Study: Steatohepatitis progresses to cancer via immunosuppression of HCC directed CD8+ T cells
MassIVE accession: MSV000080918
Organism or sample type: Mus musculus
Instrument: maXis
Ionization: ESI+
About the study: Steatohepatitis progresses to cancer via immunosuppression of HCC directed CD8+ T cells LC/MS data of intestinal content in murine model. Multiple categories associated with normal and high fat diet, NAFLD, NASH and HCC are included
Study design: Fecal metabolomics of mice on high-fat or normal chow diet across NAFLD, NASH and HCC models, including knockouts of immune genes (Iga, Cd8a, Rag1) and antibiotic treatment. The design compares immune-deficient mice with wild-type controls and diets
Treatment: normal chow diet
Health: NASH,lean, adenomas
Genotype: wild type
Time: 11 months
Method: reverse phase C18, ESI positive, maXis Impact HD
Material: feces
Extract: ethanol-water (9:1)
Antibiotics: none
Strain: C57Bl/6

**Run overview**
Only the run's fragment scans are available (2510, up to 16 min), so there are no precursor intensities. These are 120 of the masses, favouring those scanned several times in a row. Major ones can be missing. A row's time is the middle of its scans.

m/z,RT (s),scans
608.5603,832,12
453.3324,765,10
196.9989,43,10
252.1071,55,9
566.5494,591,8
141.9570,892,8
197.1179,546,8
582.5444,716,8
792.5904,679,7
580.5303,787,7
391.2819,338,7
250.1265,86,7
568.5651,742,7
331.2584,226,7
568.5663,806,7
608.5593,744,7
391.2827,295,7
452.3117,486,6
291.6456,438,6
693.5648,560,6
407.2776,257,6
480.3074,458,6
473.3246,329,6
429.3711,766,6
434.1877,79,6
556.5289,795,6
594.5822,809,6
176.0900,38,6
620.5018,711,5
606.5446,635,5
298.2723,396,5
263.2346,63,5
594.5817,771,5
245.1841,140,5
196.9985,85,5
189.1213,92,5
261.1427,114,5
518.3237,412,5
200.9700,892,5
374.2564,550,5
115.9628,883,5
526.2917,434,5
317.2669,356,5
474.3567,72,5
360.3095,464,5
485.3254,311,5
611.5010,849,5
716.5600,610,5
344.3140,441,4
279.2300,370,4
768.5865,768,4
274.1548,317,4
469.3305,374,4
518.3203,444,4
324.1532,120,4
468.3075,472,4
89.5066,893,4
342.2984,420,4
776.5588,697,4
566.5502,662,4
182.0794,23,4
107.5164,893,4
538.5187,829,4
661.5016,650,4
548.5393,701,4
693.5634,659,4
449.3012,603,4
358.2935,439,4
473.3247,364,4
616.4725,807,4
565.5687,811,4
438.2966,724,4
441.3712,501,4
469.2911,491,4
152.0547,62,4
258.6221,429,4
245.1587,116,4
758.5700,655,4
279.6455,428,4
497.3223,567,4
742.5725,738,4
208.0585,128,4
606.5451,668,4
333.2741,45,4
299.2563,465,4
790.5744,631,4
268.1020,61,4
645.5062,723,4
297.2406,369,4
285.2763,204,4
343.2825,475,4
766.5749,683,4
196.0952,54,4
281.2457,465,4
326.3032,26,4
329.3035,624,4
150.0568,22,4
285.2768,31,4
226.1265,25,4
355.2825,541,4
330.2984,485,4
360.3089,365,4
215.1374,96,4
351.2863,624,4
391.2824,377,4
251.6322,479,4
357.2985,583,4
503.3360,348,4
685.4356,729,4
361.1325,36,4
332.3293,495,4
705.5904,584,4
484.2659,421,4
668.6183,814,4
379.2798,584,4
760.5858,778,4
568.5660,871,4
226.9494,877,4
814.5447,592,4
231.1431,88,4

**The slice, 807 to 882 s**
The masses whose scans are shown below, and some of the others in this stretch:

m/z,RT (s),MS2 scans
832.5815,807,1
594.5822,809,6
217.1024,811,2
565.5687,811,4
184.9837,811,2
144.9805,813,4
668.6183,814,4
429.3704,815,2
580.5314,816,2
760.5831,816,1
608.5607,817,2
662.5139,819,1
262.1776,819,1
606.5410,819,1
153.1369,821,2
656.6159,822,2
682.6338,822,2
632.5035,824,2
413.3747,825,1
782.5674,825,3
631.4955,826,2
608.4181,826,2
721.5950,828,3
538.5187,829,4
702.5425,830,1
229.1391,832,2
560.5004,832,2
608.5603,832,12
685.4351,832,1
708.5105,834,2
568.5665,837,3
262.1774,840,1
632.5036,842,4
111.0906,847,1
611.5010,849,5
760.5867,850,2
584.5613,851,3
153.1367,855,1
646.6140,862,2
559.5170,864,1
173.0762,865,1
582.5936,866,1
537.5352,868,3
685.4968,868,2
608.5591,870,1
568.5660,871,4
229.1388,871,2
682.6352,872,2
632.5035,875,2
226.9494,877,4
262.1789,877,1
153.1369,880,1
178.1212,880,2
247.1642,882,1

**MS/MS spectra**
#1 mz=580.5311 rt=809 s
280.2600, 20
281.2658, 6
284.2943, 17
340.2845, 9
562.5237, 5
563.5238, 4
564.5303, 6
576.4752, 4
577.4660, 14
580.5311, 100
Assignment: Formula: undetermined. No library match.

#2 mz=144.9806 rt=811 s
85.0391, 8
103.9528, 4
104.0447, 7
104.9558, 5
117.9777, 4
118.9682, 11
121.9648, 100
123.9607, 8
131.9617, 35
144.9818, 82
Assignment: Likely inorganic or metal-containing ion.

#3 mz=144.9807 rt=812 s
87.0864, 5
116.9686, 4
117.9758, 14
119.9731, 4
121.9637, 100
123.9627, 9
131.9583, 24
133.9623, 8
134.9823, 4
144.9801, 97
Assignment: Likely inorganic or metal-containing ion.

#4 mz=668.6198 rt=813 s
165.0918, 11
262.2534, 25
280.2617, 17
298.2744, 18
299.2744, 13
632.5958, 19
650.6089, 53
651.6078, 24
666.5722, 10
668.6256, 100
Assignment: Precursor loses H2O to 650.6089, 2 H2O to 632.5958. Formula: undetermined. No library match.

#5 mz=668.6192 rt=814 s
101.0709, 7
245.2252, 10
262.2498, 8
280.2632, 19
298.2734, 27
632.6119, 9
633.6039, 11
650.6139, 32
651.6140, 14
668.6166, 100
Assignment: Best ion formula, uncertain: C41H82NO5+. This scan alone may not settle the call.
Annotated peaks: m/z 245.2252 C18H29+; m/z 262.2498 C18H32N+; m/z 280.2632 C18H34NO+; m/z 298.2734 C18H36NO2+; m/z 668.6166 precursor

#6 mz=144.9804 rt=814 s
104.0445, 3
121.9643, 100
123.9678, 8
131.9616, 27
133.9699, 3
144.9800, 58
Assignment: Likely inorganic or metal-containing ion. This scan alone may not settle the call.

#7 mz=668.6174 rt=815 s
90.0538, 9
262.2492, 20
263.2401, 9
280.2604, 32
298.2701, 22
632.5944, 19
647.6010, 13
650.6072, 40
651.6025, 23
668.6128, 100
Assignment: A weak lead: Cer 41:1;O4, C41H81NO5, [M+H]+.
Annotated peaks: m/z 90.0538 C3H8NO2+; m/z 262.2492 C18H32N+; m/z 280.2604 C18H34NO+; m/z 298.2701 C18H36NO2+; m/z 632.5944 C41H78NO3+ loss of 2 H2O; m/z 650.6072 C41H80NO4+ loss of H2O; m/z 668.6128 precursor

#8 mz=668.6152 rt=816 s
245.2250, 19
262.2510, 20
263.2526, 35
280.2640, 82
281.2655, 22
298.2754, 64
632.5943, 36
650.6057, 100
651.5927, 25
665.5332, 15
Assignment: A weak lead: Cer 41:1;O4, C41H81NO5, [M+H]+.
Annotated peaks: m/z 245.2250 C18H29+; m/z 262.2510 C18H32N+; m/z 280.2640 C18H34NO+; m/z 632.5943 C41H78NO3+ loss of 2 H2O; m/z 650.6057 C41H80NO4+ loss of H2O; m/z 651.5927 C41H79O5+ loss of NH3

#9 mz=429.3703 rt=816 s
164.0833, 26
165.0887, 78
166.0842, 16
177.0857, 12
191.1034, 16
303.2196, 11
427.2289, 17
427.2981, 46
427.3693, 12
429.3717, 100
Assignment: Best ion formula, uncertain: C29H49O2+.
Annotated peaks: m/z 165.0887 C10H13O2+; m/z 191.1034 C12H15O2+; m/z 429.3717 precursor

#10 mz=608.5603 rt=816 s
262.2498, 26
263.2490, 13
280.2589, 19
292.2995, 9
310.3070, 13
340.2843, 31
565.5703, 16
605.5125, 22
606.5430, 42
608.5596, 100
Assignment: Best ion formula, uncertain: C38H74NO4+.

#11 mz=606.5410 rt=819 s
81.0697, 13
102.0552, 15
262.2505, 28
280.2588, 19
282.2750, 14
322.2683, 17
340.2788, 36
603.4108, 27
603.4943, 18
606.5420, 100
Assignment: Best ion formula, uncertain: C38H72NO4+. Another ion of the same compound would help confirm this.
Annotated peaks: m/z 81.0697 C6H9+; m/z 102.0552 C4H8NO2+; m/z 262.2505 C18H32N+; m/z 280.2588 C18H34NO+; m/z 282.2750 C18H36NO+; m/z 322.2683 C20H36NO2+; m/z 340.2788 C20H38NO3+; m/z 606.5420 precursor

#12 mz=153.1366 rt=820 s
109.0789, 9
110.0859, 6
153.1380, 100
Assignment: Best ion formula, uncertain: C9H17N2+. This scan alone may not settle the call.

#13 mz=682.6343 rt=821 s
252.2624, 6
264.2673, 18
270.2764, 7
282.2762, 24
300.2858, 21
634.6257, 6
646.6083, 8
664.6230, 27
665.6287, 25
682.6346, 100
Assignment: Probably Cer 42:1;O4, C42H83NO5, as [M+H]+.
Annotated peaks: m/z 264.2673 C18H34N+; m/z 270.2764 C17H36NO+; m/z 282.2762 C18H36NO+; m/z 300.2858 C18H38NO2+; m/z 646.6083 C42H80NO3+ loss of 2 H2O; m/z 664.6230 C42H82NO4+ loss of H2O; m/z 682.6346 precursor

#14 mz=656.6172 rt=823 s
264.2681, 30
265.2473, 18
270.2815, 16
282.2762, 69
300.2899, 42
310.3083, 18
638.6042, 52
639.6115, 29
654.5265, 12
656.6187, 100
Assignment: Probably Cer 40:0;O4, C40H81NO5, as [M+H]+.
Annotated peaks: m/z 264.2681 C18H34N+; m/z 282.2762 C18H36NO+; m/z 300.2899 C18H38NO2+; m/z 310.3083 C20H40NO+; m/z 638.6042 C40H80NO4+ loss of H2O; m/z 656.6187 precursor

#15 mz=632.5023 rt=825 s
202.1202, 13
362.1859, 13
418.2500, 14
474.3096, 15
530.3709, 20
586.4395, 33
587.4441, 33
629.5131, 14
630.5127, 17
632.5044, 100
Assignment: Precursor loses C2H7N to 587.4441. Formula: undetermined. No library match.

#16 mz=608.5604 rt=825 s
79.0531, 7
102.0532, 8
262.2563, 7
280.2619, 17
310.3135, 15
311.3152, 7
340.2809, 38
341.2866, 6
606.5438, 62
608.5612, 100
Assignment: Formula candidates: C38H74NO4+, score 0.55. If C38H74NO4+: peaks explained: 340.2809 C20H38NO3+, 280.2619 C18H34NO+, 79.0531 C6H7+. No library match.

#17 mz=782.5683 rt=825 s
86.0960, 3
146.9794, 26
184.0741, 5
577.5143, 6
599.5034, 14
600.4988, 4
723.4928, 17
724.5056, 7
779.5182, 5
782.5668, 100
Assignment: Probably PC 34:1, C42H82NO8P, as [M+Na]+.
Annotated peaks: m/z 86.0960 C5H12N+; m/z 146.9794 C2H5NaO4P+; m/z 723.4928 C39H73NaO8P+ loss of C3H9N; m/z 782.5668 precursor

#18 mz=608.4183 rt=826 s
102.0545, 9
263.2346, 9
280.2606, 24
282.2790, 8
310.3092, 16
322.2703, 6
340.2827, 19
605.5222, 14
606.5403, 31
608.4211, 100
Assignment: Small ions: 102.0545 C4H8NO2+. Formula: undetermined. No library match.

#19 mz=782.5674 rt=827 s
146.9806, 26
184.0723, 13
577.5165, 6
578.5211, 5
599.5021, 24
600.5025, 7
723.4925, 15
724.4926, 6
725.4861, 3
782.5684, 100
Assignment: Likely formula C42H82NO8P ([M+Na]+, ion C42H82NNaO8P+). Class: Glycerophospholipids.
Annotated peaks: m/z 146.9806 C2H5NaO4P+; m/z 723.4925 C39H73NaO8P+ loss of C3H9N; m/z 782.5684 precursor

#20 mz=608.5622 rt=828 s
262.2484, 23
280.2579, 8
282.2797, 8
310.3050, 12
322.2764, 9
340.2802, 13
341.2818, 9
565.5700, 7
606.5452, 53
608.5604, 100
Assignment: Formula candidates: C38H74NO4+, score 0.36. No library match.

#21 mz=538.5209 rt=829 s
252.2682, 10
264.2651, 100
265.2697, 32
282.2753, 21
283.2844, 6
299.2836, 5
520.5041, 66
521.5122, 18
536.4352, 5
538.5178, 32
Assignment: A weak lead: Cer 34:1;O2, C34H67NO3, [M+H]+.
Annotated peaks: m/z 252.2682 C17H34N+; m/z 264.2651 C18H34N+; m/z 282.2753 C18H36NO+; m/z 520.5041 C34H66NO2+ loss of H2O; m/z 538.5178 precursor

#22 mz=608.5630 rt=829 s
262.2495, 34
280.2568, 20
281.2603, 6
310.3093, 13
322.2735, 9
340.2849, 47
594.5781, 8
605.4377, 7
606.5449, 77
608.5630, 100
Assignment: Formula candidates: C38H74NO4+, score 0.16. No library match.

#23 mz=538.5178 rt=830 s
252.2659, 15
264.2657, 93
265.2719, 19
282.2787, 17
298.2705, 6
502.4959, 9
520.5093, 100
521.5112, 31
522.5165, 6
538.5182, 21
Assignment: Lipid: Cer 18:1;O2/16:0 (C34H67NO3, [M+H]+).
Annotated peaks: m/z 252.2659 C17H34N+; m/z 264.2657 C18H34N+; m/z 282.2787 C18H36NO+; m/z 298.2705 C18H36NO2+; m/z 502.4959 C34H64NO+ loss of 2 H2O; m/z 520.5093 C34H66NO2+ loss of H2O; m/z 538.5182 precursor

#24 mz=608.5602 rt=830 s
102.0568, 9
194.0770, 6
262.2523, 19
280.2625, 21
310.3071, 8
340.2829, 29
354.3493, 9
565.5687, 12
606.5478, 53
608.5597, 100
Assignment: Best ion formula, uncertain: C38H74NO4+.
Annotated peaks: m/z 262.2523 C18H32N+; m/z 280.2625 C18H34NO+; m/z 310.3071 C20H40NO+; m/z 340.2829 C20H38NO3+; m/z 608.5597 precursor

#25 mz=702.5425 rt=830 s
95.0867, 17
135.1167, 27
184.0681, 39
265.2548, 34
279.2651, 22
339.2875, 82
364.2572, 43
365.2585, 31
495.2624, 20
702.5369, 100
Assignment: Best ion formula, uncertain: C39H77NO7P+. Class: Glycerophospholipids.
Annotated peaks: m/z 135.1167 C10H15+; m/z 279.2651 C19H35O+; m/z 339.2875 C21H39O3+; m/z 702.5369 precursor

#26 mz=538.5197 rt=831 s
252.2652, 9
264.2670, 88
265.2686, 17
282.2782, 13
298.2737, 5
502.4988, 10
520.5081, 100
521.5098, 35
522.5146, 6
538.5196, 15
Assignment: Lipid: Cer 18:1;O2/16:0 (C34H67NO3, [M+H]+).
Annotated peaks: m/z 252.2652 C17H34N+; m/z 264.2670 C18H34N+; m/z 282.2782 C18H36NO+; m/z 298.2737 C18H36NO2+; m/z 502.4988 C34H64NO+ loss of 2 H2O; m/z 520.5081 C34H66NO2+ loss of H2O; m/z 538.5196 precursor

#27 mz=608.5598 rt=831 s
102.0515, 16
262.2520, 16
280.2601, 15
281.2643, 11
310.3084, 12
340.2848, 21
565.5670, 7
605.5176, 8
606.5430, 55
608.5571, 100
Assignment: Best ion formula, uncertain: C38H74NO4+.

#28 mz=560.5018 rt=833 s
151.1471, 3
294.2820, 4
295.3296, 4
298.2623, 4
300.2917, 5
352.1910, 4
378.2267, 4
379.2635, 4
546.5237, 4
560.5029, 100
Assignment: Elutes with scan 23, and the two masses fit one molecule, C34H67NO3, as [M+H]+ there and [M+Na]+ here. From this scan alone: Best ion formula, uncertain: C36H66NO3+. This scan alone may not settle the call.

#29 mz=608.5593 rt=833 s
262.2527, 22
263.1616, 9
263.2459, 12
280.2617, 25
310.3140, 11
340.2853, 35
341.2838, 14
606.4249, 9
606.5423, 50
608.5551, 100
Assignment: Best ion formula, uncertain: C38H74NO4+.

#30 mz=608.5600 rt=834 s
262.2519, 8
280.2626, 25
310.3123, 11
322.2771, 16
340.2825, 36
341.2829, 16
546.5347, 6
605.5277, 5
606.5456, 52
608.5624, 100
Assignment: Best ion formula, uncertain: C38H74NO4+.

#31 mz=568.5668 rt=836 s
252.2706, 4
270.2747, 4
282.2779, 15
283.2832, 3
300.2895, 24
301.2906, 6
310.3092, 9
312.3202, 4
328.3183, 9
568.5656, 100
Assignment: The ion is C36H74NO3+.
Annotated peaks: m/z 270.2747 C17H36NO+; m/z 282.2779 C18H36NO+; m/z 300.2895 C18H38NO2+; m/z 310.3092 C20H40NO+; m/z 312.3202 C20H42NO+; m/z 328.3183 C20H42NO2+; m/z 568.5656 precursor

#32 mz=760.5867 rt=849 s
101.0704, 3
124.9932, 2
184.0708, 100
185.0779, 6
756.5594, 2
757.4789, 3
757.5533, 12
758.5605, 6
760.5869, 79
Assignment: Likely formula C42H82NO8P ([M+H]+, ion C42H83NO8P+). Class: Glycerophospholipids.
Annotated peaks: m/z 184.0708 C5H15NO4P+; m/z 185.0779 C9H13O4+; m/z 760.5869 precursor

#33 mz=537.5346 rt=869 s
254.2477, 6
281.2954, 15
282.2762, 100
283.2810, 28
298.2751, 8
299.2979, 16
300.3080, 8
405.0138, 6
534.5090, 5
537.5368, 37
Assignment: Likely formula C34H68N2O2 ([M+H]+, ion C34H69N2O2+). Class: Fatty Acyls.
Structure candidates for C34H68N2O2 [M+H]+, most likely first: N-[2-(hexadecanoylamino)ethyl]hexadecanamide, CCCCCCCCCCCCCCCC(=O)NCCNC(=O)CCCCCCCCCCCCCCC 60%; other 40%
Annotated peaks: m/z 254.2477 C16H32NO+; m/z 281.2954 C18H37N2+; m/z 282.2762 C18H36NO+; m/z 537.5368 precursor

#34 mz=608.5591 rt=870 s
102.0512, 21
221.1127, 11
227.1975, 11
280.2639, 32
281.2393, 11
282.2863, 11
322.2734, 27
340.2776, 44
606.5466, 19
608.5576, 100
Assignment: Best ion formula, uncertain: C38H74NO4+.

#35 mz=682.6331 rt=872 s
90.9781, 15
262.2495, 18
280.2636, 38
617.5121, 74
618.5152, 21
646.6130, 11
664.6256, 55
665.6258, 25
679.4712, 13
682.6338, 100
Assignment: The ion is C42H84NO5+.

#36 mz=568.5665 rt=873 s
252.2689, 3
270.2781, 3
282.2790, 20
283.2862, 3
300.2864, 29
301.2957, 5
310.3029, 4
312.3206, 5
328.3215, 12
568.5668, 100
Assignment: The ion is C36H74NO3+.
Annotated peaks: m/z 252.2689 C17H34N+; m/z 270.2781 C17H36NO+; m/z 282.2790 C18H36NO+; m/z 300.2864 C18H38NO2+; m/z 312.3206 C20H42NO+; m/z 328.3215 C20H42NO2+; m/z 568.5668 precursor

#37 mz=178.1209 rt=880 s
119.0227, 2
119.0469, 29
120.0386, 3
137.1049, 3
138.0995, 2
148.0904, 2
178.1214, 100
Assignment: The ion is C11H16NO+.
Annotated peaks: m/z 119.0469 C8H7O+ loss of C3H9N; m/z 178.1214 precursor

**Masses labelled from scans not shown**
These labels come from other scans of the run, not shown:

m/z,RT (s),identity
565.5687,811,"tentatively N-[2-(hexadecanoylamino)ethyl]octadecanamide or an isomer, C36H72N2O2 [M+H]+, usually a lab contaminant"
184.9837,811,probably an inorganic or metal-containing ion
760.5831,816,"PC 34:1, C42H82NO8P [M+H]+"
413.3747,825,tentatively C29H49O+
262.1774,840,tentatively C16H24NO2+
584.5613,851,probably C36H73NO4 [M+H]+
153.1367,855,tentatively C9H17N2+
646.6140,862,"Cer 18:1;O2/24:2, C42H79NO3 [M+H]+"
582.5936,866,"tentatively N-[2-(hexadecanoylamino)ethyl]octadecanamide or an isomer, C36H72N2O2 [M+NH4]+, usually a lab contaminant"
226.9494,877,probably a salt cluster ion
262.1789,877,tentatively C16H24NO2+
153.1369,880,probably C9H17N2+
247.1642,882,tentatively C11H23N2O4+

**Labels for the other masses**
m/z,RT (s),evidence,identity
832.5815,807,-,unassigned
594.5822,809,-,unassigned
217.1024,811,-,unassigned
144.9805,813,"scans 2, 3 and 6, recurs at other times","probably an inorganic or metal-containing ion (perhaps background, or a peak's tail)"
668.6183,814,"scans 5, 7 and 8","tentatively Cer 41:1;O4, C41H81NO5 [M+H]+"
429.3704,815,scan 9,tentatively C29H49O2+
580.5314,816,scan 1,unassigned
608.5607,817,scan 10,tentatively C38H74NO4+
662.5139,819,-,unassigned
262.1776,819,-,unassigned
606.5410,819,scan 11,tentatively C38H72NO4+
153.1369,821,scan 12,tentatively C9H17N2+
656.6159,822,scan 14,"likely Cer 40:0;O4, C40H81NO5 [M+H]+"
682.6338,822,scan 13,"likely Cer 42:1;O4, C42H83NO5 [M+H]+"
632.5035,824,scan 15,unassigned
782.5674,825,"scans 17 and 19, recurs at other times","likely PC 34:1, C42H82NO8P [M+Na]+ (perhaps background, or a peak's tail)"
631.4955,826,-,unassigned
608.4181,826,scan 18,unassigned
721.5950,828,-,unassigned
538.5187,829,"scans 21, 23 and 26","Cer 18:1;O2/16:0, C34H67NO3 [M+H]+"
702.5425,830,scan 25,tentatively C39H77NO7P+
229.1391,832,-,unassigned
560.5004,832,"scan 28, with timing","tentatively C36H66NO3+, though it may just be [M+Na]+ of the molecule that gives 538.5187 (Cer 18:1;O2/16:0)"
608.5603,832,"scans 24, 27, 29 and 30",tentatively C38H74NO4+
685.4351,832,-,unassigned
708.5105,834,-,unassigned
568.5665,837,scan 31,C36H74NO3+
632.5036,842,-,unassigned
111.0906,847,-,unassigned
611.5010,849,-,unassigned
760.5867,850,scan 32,probably C42H82NO8P [M+H]+
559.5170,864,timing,probably [M+Na]+ of the molecule that gives 537.5352 (C34H68N2O2)
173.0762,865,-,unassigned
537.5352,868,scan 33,probably C34H68N2O2 [M+H]+
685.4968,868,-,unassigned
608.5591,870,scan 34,tentatively C38H74NO4+
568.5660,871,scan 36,C36H74NO3+
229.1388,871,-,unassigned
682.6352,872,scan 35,probably C42H84NO5+
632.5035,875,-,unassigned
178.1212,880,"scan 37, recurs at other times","C11H16NO+ (perhaps background, or a peak's tail)"

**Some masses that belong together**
- At 868 s, 2 masses probably come from one molecule, C34H68N2O2: 537.5352 [M+H]+ and 559.5170 [M+Na]+.